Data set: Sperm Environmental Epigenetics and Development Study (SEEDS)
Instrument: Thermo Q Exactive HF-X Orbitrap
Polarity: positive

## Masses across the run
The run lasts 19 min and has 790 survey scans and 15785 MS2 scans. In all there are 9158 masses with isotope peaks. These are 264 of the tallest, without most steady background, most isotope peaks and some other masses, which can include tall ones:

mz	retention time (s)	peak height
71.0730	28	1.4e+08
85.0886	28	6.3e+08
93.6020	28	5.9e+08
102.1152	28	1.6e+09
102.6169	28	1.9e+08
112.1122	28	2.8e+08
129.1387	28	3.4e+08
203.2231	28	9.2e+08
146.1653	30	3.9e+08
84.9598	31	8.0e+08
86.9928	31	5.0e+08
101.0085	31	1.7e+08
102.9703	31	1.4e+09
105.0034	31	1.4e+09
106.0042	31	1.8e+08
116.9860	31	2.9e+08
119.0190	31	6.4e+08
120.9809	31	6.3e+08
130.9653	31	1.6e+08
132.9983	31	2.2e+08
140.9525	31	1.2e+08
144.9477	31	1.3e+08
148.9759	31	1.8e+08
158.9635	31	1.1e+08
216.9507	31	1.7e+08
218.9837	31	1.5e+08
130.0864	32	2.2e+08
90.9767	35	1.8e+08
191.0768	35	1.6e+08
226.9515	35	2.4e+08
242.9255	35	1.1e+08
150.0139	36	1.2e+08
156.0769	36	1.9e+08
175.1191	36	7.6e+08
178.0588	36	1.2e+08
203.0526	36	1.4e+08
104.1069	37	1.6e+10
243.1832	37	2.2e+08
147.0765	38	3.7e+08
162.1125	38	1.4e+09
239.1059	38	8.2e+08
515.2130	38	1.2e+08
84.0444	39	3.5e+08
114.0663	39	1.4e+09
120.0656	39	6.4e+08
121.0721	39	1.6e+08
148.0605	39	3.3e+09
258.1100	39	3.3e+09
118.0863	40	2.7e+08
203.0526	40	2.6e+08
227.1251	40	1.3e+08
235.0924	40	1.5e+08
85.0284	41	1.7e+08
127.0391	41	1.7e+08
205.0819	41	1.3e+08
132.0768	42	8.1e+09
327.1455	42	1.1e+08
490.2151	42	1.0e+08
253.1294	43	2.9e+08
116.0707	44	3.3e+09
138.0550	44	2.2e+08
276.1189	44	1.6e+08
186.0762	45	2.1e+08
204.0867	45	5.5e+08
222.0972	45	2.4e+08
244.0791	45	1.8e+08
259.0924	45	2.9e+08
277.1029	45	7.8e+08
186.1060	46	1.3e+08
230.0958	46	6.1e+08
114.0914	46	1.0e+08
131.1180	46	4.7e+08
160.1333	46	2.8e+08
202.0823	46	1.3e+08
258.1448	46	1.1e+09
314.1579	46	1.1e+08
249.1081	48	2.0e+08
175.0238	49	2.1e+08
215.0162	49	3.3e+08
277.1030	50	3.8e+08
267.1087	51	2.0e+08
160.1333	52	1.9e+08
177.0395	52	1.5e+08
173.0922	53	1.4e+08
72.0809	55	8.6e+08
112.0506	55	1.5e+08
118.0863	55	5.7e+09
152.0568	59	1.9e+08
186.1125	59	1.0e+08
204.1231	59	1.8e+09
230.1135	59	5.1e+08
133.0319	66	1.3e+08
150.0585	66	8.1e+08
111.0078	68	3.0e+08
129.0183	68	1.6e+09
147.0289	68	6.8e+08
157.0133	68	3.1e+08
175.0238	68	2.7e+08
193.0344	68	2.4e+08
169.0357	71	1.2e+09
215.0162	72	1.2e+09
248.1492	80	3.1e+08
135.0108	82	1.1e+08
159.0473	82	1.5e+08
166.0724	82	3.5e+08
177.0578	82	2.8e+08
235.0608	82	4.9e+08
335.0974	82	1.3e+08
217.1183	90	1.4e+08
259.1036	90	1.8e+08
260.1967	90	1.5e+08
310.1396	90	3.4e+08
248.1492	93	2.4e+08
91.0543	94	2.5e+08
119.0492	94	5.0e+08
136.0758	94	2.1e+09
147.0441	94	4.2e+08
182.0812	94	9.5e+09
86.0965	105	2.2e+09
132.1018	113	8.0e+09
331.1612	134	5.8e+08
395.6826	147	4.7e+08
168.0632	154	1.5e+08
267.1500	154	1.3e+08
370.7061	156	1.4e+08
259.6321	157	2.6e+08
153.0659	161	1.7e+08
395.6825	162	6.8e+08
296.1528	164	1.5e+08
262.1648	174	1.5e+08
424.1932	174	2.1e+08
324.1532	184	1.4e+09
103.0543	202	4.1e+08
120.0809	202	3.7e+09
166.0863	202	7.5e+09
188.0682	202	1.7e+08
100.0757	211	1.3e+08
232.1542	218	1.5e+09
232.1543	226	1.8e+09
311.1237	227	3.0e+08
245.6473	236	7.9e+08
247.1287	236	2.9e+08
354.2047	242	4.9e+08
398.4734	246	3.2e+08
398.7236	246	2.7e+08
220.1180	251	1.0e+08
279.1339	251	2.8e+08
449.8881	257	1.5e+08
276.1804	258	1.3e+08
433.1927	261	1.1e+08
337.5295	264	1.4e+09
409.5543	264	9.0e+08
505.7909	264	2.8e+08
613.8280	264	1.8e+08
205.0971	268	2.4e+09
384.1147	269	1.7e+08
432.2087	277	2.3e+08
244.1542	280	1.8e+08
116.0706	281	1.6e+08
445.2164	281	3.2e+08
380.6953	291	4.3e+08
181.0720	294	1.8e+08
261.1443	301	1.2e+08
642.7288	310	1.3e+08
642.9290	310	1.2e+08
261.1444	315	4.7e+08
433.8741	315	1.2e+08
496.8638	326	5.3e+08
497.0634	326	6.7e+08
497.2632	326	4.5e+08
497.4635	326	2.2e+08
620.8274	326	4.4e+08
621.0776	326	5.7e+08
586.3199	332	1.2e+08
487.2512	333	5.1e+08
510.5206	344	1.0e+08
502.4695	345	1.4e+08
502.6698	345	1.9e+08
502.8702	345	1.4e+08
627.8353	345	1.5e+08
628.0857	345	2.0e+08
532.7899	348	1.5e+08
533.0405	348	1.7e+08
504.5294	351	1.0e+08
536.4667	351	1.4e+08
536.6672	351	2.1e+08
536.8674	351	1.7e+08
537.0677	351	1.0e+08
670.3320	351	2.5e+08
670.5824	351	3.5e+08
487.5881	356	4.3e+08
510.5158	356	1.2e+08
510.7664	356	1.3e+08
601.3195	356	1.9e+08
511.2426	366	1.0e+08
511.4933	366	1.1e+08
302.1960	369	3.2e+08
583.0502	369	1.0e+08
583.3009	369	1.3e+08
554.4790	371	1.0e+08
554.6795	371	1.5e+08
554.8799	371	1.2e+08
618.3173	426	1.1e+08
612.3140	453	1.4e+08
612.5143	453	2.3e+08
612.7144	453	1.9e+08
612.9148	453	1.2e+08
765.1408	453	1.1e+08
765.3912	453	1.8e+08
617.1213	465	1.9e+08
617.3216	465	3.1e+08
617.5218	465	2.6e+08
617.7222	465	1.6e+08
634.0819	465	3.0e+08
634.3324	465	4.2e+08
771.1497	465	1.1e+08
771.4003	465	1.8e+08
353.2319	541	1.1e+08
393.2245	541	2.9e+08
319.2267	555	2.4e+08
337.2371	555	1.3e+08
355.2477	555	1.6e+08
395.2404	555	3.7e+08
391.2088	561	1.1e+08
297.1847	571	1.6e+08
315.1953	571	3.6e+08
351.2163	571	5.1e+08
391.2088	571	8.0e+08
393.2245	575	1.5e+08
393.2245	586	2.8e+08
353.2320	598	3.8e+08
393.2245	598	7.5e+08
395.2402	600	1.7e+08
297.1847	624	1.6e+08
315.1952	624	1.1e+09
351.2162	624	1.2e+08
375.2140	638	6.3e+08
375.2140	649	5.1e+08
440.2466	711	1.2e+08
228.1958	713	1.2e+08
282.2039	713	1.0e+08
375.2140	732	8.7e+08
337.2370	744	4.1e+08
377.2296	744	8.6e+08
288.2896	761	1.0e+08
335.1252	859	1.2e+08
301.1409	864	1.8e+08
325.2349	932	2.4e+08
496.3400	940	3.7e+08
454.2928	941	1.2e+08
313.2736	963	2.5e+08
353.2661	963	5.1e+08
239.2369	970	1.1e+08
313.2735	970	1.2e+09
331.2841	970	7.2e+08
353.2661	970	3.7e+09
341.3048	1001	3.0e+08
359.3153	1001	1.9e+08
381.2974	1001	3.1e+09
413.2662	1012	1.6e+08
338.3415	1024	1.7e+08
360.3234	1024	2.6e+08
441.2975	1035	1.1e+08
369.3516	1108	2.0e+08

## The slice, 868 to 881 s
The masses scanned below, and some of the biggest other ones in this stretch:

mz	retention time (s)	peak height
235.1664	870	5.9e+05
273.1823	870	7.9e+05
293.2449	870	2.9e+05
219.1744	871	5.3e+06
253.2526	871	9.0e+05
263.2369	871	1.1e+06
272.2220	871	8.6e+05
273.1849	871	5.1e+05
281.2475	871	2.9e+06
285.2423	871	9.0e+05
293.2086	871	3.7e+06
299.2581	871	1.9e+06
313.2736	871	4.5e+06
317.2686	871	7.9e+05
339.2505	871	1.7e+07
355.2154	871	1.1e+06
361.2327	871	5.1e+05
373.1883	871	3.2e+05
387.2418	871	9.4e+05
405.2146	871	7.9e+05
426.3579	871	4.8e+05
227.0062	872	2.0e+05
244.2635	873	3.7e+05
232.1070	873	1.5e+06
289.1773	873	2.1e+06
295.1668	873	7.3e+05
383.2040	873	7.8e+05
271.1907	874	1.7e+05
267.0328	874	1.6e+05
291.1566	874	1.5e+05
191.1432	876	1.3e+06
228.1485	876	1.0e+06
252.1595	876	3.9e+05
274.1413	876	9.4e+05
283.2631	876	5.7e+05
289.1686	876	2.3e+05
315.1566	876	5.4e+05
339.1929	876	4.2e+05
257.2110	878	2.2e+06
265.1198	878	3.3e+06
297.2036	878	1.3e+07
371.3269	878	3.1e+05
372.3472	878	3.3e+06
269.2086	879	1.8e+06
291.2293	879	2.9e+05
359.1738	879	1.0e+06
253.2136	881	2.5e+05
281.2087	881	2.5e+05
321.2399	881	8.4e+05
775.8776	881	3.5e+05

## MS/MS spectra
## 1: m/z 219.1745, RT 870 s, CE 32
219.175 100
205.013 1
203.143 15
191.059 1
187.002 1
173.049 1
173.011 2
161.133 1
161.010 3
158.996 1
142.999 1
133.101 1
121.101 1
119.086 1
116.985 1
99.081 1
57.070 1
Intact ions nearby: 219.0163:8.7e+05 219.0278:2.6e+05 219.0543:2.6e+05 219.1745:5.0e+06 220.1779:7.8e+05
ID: Ion C15H23O+, likely [M+H]+ of C15H22O; structure open. Estimated probability 0.85.
Peak formulas, by exact mass:
- 99.081: C6H11O+
- 119.086: C9H11+
- 121.101: C9H13+ (C6H10O lost)
- 133.101: C10H13+ (C5H10O lost)
- 161.133: C12H17+ (C3H6O lost)
- 203.143: C14H19O+ (CH4 lost)
- 219.175: precursor

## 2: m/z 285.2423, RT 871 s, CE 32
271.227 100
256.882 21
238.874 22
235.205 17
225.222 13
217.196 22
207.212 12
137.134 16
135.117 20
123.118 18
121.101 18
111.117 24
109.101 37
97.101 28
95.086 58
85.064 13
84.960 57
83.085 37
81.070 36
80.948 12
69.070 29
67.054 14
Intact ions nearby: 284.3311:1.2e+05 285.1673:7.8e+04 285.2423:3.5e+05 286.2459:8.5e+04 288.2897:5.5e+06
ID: Ion C17H33O3+, likely [M+H]+ of C17H32O3; structure open. Estimated probability 0.88.
Peak formulas, by exact mass:
- 67.054: C5H7+
- 69.070: C5H9+
- 81.070: C6H9+
- 83.085: C6H11+
- 85.064: C5H9O+
- 95.086: C7H11+
- 97.101: C7H13+
- 109.101: C8H13+
- 111.117: C8H15+
- 121.101: C9H13+
- 123.118: C9H15+
- 135.117: C10H15+
- 217.196: C16H25+
- 225.222: C15H29O+ (C2H4O2 lost)
- 235.205: C16H27O+
- 271.227: C16H31O3+ (CH2 lost)
Structure candidates for C17H32O3 [M+H]+, most likely first:
- methyl 12-oxohexadecanoate, CCCCC(=O)CCCCCCCCCCC(=O)OC, p=10%
- methyl 11-oxohexadecanoate, CCCCCC(=O)CCCCCCCCCC(=O)OC, p=3%
- none of these, p=87%

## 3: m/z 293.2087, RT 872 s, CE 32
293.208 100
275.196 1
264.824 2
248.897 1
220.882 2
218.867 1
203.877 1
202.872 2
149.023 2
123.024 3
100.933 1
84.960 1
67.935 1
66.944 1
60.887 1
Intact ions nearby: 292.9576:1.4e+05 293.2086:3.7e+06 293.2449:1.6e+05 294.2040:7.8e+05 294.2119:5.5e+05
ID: Reads as inorganic or metal-containing ion. A better scan would help confirm this. Estimated probability 0.78.

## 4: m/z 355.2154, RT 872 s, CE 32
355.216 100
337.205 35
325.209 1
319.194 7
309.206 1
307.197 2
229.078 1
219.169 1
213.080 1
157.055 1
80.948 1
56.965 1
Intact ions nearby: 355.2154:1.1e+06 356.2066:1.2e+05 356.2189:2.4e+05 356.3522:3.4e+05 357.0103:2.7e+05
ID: Mass differences fit H2O to 337.205, 2 H2O to 319.194.

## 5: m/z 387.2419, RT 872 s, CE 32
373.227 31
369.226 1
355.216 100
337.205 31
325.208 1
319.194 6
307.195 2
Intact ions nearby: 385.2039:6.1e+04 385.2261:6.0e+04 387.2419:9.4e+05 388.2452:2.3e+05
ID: Mass differences fit CH4O to 355.216. Formula candidates: C18H35N4O3S+ 0.26.

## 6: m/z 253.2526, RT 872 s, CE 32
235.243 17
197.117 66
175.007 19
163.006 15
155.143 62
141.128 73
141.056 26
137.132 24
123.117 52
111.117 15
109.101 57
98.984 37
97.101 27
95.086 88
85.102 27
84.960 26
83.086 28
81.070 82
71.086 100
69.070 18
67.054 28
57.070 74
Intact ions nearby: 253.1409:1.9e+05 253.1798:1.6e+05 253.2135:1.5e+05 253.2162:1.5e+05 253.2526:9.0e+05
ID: Formula candidates: C17H33O+ 0.94. Under C17H33O+: fragments: 235.243 C17H31+, 155.143 C10H19O+, 141.128 C9H17O+, 137.132 C10H17+, 123.117 C9H15+, 111.117 C8H15+, 109.101 C8H13+, 97.101 C7H13+, 95.086 C7H11+, 85.102 C6H13+, 83.086 C6H11+, 81.070 C6H9+, 71.086 C5H11+, 69.070 C5H9+, 67.054 C5H7+, 57.070 C4H9+. The spectrum may be mixed.

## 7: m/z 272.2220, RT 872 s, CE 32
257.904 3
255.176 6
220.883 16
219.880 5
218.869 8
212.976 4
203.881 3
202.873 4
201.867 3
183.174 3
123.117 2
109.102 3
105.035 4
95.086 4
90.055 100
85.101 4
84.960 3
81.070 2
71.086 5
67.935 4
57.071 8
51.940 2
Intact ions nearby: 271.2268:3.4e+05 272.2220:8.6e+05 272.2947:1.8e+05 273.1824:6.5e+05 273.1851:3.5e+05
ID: [M+H]+ of C15H29NO3; probably 2-(dodecanoylamino)propanoic acid, CCCCCCCCCCCC(=O)NC(C)C(=O)O or a near isomer. A better scan would help confirm this. Estimated probability 0.77.
Peak formulas, by exact mass:
- 57.071: C4H9+
- 71.086: C5H11+
- 85.101: C6H13+
- 90.055: C3H8NO2+
- 105.035: C7H5O+
Structure candidates for C15H29NO3 [M+H]+, most likely first:
- 2-(dodecanoylamino)propanoic acid, CCCCCCCCCCCC(=O)NC(C)C(=O)O, p=37%
- N-Dodecanoyl-N-methylglycine, CCCCCCCCCCCC(=O)N(C)CC(=O)O, p=15%
- none of these, p=48%

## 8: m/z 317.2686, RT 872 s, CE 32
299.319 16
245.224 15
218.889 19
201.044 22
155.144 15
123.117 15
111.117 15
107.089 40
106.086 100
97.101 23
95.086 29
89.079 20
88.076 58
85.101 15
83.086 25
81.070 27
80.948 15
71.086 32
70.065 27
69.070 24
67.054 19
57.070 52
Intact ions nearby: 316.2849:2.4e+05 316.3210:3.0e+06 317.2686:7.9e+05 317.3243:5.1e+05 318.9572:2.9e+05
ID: By mass alone: 155.144 C10H19O+, 111.117 C8H15+, 106.086 C4H12NO2+, 97.101 C7H13+, 95.086 C7H11+, 88.076 C4H10NO+, 85.101 C6H13+, 83.086 C6H11+, 81.070 C6H9+, 71.086 C5H11+, 70.065 C4H8N+, 69.070 C5H9+, 67.054 C5H7+, 57.070 C4H9+. Commonly read as 70.065 (proline immonium), though other structures fit.

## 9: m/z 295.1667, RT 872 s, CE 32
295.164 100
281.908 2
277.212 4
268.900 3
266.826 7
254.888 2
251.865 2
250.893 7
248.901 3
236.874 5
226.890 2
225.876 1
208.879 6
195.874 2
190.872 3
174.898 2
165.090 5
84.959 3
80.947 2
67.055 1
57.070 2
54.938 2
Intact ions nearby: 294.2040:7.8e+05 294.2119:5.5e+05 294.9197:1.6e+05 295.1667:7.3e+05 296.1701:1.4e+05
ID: By mass alone: 67.055 C5H7+, 57.070 C4H9+.

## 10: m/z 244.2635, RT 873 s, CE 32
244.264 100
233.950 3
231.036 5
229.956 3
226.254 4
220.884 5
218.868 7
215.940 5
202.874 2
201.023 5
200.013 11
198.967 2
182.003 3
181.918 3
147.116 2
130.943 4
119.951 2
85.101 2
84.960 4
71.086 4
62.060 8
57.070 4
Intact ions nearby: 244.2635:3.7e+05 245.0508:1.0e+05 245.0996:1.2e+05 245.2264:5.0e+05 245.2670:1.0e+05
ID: Ion C15H34NO+, likely [M+H]+ of C15H33NO; structure open.

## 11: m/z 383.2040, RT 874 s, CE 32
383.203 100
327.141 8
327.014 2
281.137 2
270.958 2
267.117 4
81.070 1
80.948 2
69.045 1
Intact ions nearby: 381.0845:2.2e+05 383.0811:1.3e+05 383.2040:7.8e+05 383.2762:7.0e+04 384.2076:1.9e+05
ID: Tentatively Tributyl citrate, CCCCOC(=O)CC(O)(CC(=O)OCCCC)C(=O)OCCCC (C18H32O7, [M+Na]+).

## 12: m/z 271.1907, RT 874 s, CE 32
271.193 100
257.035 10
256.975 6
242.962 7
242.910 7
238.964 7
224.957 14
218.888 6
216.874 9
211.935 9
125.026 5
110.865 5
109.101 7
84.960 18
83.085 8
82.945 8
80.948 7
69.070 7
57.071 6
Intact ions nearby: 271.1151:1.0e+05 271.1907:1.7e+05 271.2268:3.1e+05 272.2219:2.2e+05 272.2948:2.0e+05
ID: By mass alone: 109.101 C8H13+, 83.085 C6H11+, 69.070 C5H9+. The spectrum may be mixed.

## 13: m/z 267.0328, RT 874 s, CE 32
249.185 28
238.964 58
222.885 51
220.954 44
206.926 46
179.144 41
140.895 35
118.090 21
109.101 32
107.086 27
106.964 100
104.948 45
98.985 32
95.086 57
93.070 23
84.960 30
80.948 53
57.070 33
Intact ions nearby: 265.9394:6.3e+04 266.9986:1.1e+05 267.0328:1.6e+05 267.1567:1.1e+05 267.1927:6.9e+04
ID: Reads as inorganic or metal-containing ion. Estimated probability 0.80. The spectrum may be mixed.

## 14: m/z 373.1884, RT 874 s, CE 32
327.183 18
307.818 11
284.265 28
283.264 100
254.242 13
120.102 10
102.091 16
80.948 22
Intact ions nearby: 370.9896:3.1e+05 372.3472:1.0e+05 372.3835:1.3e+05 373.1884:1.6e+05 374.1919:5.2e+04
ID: Mass differences fit CH2O2 to 327.183. By mass alone: 120.102 C5H14NO2+.

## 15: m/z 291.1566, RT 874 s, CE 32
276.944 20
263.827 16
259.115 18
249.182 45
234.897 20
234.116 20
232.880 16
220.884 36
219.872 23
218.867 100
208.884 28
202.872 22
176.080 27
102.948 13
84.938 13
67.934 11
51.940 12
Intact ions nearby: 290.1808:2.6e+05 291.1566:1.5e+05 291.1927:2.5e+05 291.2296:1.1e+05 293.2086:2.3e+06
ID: Reads as inorganic or metal-containing ion. Estimated probability 0.80. The spectrum may be mixed.

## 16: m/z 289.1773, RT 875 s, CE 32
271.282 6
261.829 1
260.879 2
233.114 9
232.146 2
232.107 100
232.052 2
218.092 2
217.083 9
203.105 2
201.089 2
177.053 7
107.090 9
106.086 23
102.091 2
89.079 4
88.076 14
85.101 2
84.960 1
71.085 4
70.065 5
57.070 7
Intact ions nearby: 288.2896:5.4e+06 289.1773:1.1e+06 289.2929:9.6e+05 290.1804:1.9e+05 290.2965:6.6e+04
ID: By mass alone: 106.086 C4H12NO2+, 88.076 C4H10NO+, 57.070 C4H9+.

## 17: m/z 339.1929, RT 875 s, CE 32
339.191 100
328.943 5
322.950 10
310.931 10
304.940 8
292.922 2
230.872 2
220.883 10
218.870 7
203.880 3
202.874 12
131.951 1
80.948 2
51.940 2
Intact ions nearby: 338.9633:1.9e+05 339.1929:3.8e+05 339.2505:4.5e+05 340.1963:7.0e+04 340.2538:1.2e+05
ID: Composition C20H28NaO3+; not identified further. Another ion of the same compound would help confirm this. The spectrum may be mixed.

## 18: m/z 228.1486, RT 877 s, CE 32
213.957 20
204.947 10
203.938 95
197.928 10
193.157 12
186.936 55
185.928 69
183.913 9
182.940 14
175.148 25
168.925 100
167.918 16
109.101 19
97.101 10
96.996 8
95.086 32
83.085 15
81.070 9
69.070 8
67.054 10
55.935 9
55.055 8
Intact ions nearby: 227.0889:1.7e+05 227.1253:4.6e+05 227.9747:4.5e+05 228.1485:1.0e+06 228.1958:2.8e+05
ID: By mass alone: 109.101 C8H13+, 97.101 C7H13+, 95.086 C7H11+, 83.085 C6H11+, 81.070 C6H9+, 69.070 C5H9+, 67.054 C5H7+, 55.055 C4H7+. The spectrum may be mixed.

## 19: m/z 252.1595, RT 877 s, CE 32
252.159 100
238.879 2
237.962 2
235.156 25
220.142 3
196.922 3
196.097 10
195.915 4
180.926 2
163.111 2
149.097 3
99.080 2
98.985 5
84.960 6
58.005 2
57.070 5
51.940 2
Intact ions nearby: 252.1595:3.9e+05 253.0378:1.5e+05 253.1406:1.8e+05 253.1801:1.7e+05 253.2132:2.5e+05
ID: Tentatively 2,6-Di-tert-butyl-4-nitrophenol, CC(C)(C)c1cc([N+](=O)[O-])cc(C(C)(C)C)c1O (C14H21NO3, [M+H]+). Estimated probability 0.66.
Peak formulas, by exact mass:
- 57.070: C4H9+
- 99.080: C6H11O+
- 163.111: C11H15O+ (C3H7NO2 lost)
- 196.097: C10H14NO3+ (C4H8 lost)
- 235.156: C14H21NO2+•
- 252.159: precursor
Structure candidates for C14H21NO3 [M+H]+, most likely first:
- 2,6-Di-tert-butyl-4-nitrophenol, CC(C)(C)c1cc([N+](=O)[O-])cc(C(C)(C)C)c1O, p=66%
- 2,6-di(butan-2-yl)-4-nitrophenol, CCC(C)c1cc([N+](=O)[O-])cc(C(C)CC)c1O, p=4%
- none of these, p=30%

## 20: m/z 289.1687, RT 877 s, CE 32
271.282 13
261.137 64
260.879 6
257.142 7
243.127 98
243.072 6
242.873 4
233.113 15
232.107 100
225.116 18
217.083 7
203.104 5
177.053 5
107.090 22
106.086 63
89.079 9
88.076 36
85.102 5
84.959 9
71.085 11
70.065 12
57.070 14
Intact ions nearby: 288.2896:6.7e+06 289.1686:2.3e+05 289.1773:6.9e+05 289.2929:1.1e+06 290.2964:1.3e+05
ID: Mass differences fit C2H4 to 261.137, C2H6O to 243.127. By mass alone: 106.086 C4H12NO2+, 88.076 C4H10NO+, 71.085 C5H11+, 70.065 C4H8N+, 57.070 C4H9+. The spectrum may be mixed.

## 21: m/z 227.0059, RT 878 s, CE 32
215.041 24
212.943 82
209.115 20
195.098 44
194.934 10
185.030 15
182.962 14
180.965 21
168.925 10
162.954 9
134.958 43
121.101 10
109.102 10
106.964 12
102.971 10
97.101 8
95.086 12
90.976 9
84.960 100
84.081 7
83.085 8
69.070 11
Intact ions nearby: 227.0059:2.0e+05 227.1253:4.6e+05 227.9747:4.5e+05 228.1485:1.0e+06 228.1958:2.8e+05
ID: No annotation. The spectrum may be mixed.

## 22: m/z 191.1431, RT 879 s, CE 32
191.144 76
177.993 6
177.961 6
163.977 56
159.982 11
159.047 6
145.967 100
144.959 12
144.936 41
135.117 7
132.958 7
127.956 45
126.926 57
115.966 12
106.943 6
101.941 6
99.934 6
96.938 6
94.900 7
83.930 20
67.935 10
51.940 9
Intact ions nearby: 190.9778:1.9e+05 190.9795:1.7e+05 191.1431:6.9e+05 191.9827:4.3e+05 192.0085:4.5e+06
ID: Best ion formula, uncertain: C13H19O+. This spectrum alone may not be enough to confirm it. Some main peaks are unassigned, so the spectrum may be mixed. The spectrum may be mixed.

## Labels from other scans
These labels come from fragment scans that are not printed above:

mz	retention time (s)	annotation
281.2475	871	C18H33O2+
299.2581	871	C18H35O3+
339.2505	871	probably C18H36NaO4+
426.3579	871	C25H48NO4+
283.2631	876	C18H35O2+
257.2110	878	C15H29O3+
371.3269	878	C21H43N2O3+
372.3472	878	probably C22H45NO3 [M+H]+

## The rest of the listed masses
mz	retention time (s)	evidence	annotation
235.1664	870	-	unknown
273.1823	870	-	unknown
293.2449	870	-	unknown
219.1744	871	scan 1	probably C15H22O [M+H]+
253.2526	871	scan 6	unknown
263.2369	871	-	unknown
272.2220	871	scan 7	likely 2-(dodecanoylamino)propanoic acid or an isomer, C15H29NO3 [M+H]+
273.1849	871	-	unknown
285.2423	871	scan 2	probably C17H32O3 [M+H]+
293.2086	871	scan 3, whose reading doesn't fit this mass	unknown
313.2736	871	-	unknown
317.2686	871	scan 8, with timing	probably [M+H]+ of the molecule that gives 339.2505 (C18H36O4)
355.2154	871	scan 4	unknown
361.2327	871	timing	probably [M+2Na-H]+ of the molecule that gives 339.2505 (C18H36O4)
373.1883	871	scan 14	unknown
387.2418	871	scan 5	unknown
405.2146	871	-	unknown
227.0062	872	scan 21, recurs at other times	unknown (perhaps background, or a peak's tail)
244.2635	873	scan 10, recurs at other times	probably C15H33NO [M+H]+ (perhaps background, or a peak's tail)
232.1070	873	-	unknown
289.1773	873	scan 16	unknown
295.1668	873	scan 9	unknown
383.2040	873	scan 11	tentatively Tributyl citrate, C18H32O7 [M+Na]+, usually a lab contaminant
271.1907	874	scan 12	unknown
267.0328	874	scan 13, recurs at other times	probably an inorganic or metal-containing ion (perhaps background, or a peak's tail)
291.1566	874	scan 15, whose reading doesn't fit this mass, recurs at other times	unknown (perhaps background, or a peak's tail)
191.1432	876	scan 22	tentatively C13H19O+ (the spectrum may be mixed)
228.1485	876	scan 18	unknown
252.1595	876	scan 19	tentatively 2,6-Di-tert-butyl-4-nitrophenol, C14H21NO3 [M+H]+, usually a lab contaminant
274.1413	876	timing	probably [M+Na]+ of the molecule that gives 252.1595 (tentatively 2,6-Di-tert-butyl-4-nitrophenol), usually a lab contaminant
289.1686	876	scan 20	unknown
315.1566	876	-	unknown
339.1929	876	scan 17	probably C20H28NaO3+ (the spectrum may be mixed)
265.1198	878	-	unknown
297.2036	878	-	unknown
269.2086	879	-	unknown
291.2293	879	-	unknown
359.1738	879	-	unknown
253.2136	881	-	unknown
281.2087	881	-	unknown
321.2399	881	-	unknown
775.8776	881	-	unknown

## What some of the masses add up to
- At 871 s, 3 masses probably come from one molecule, C18H36O4: 339.2505 [M+Na]+, 317.2686 [M+H]+ and 361.2327 [M+2Na-H]+.
- At 876 s, 2 masses probably come from one molecule, tentatively 2,6-Di-tert-butyl-4-nitrophenol (C14H21NO3), usually a lab contaminant: 252.1595 [M+H]+ and 274.1413 [M+Na]+.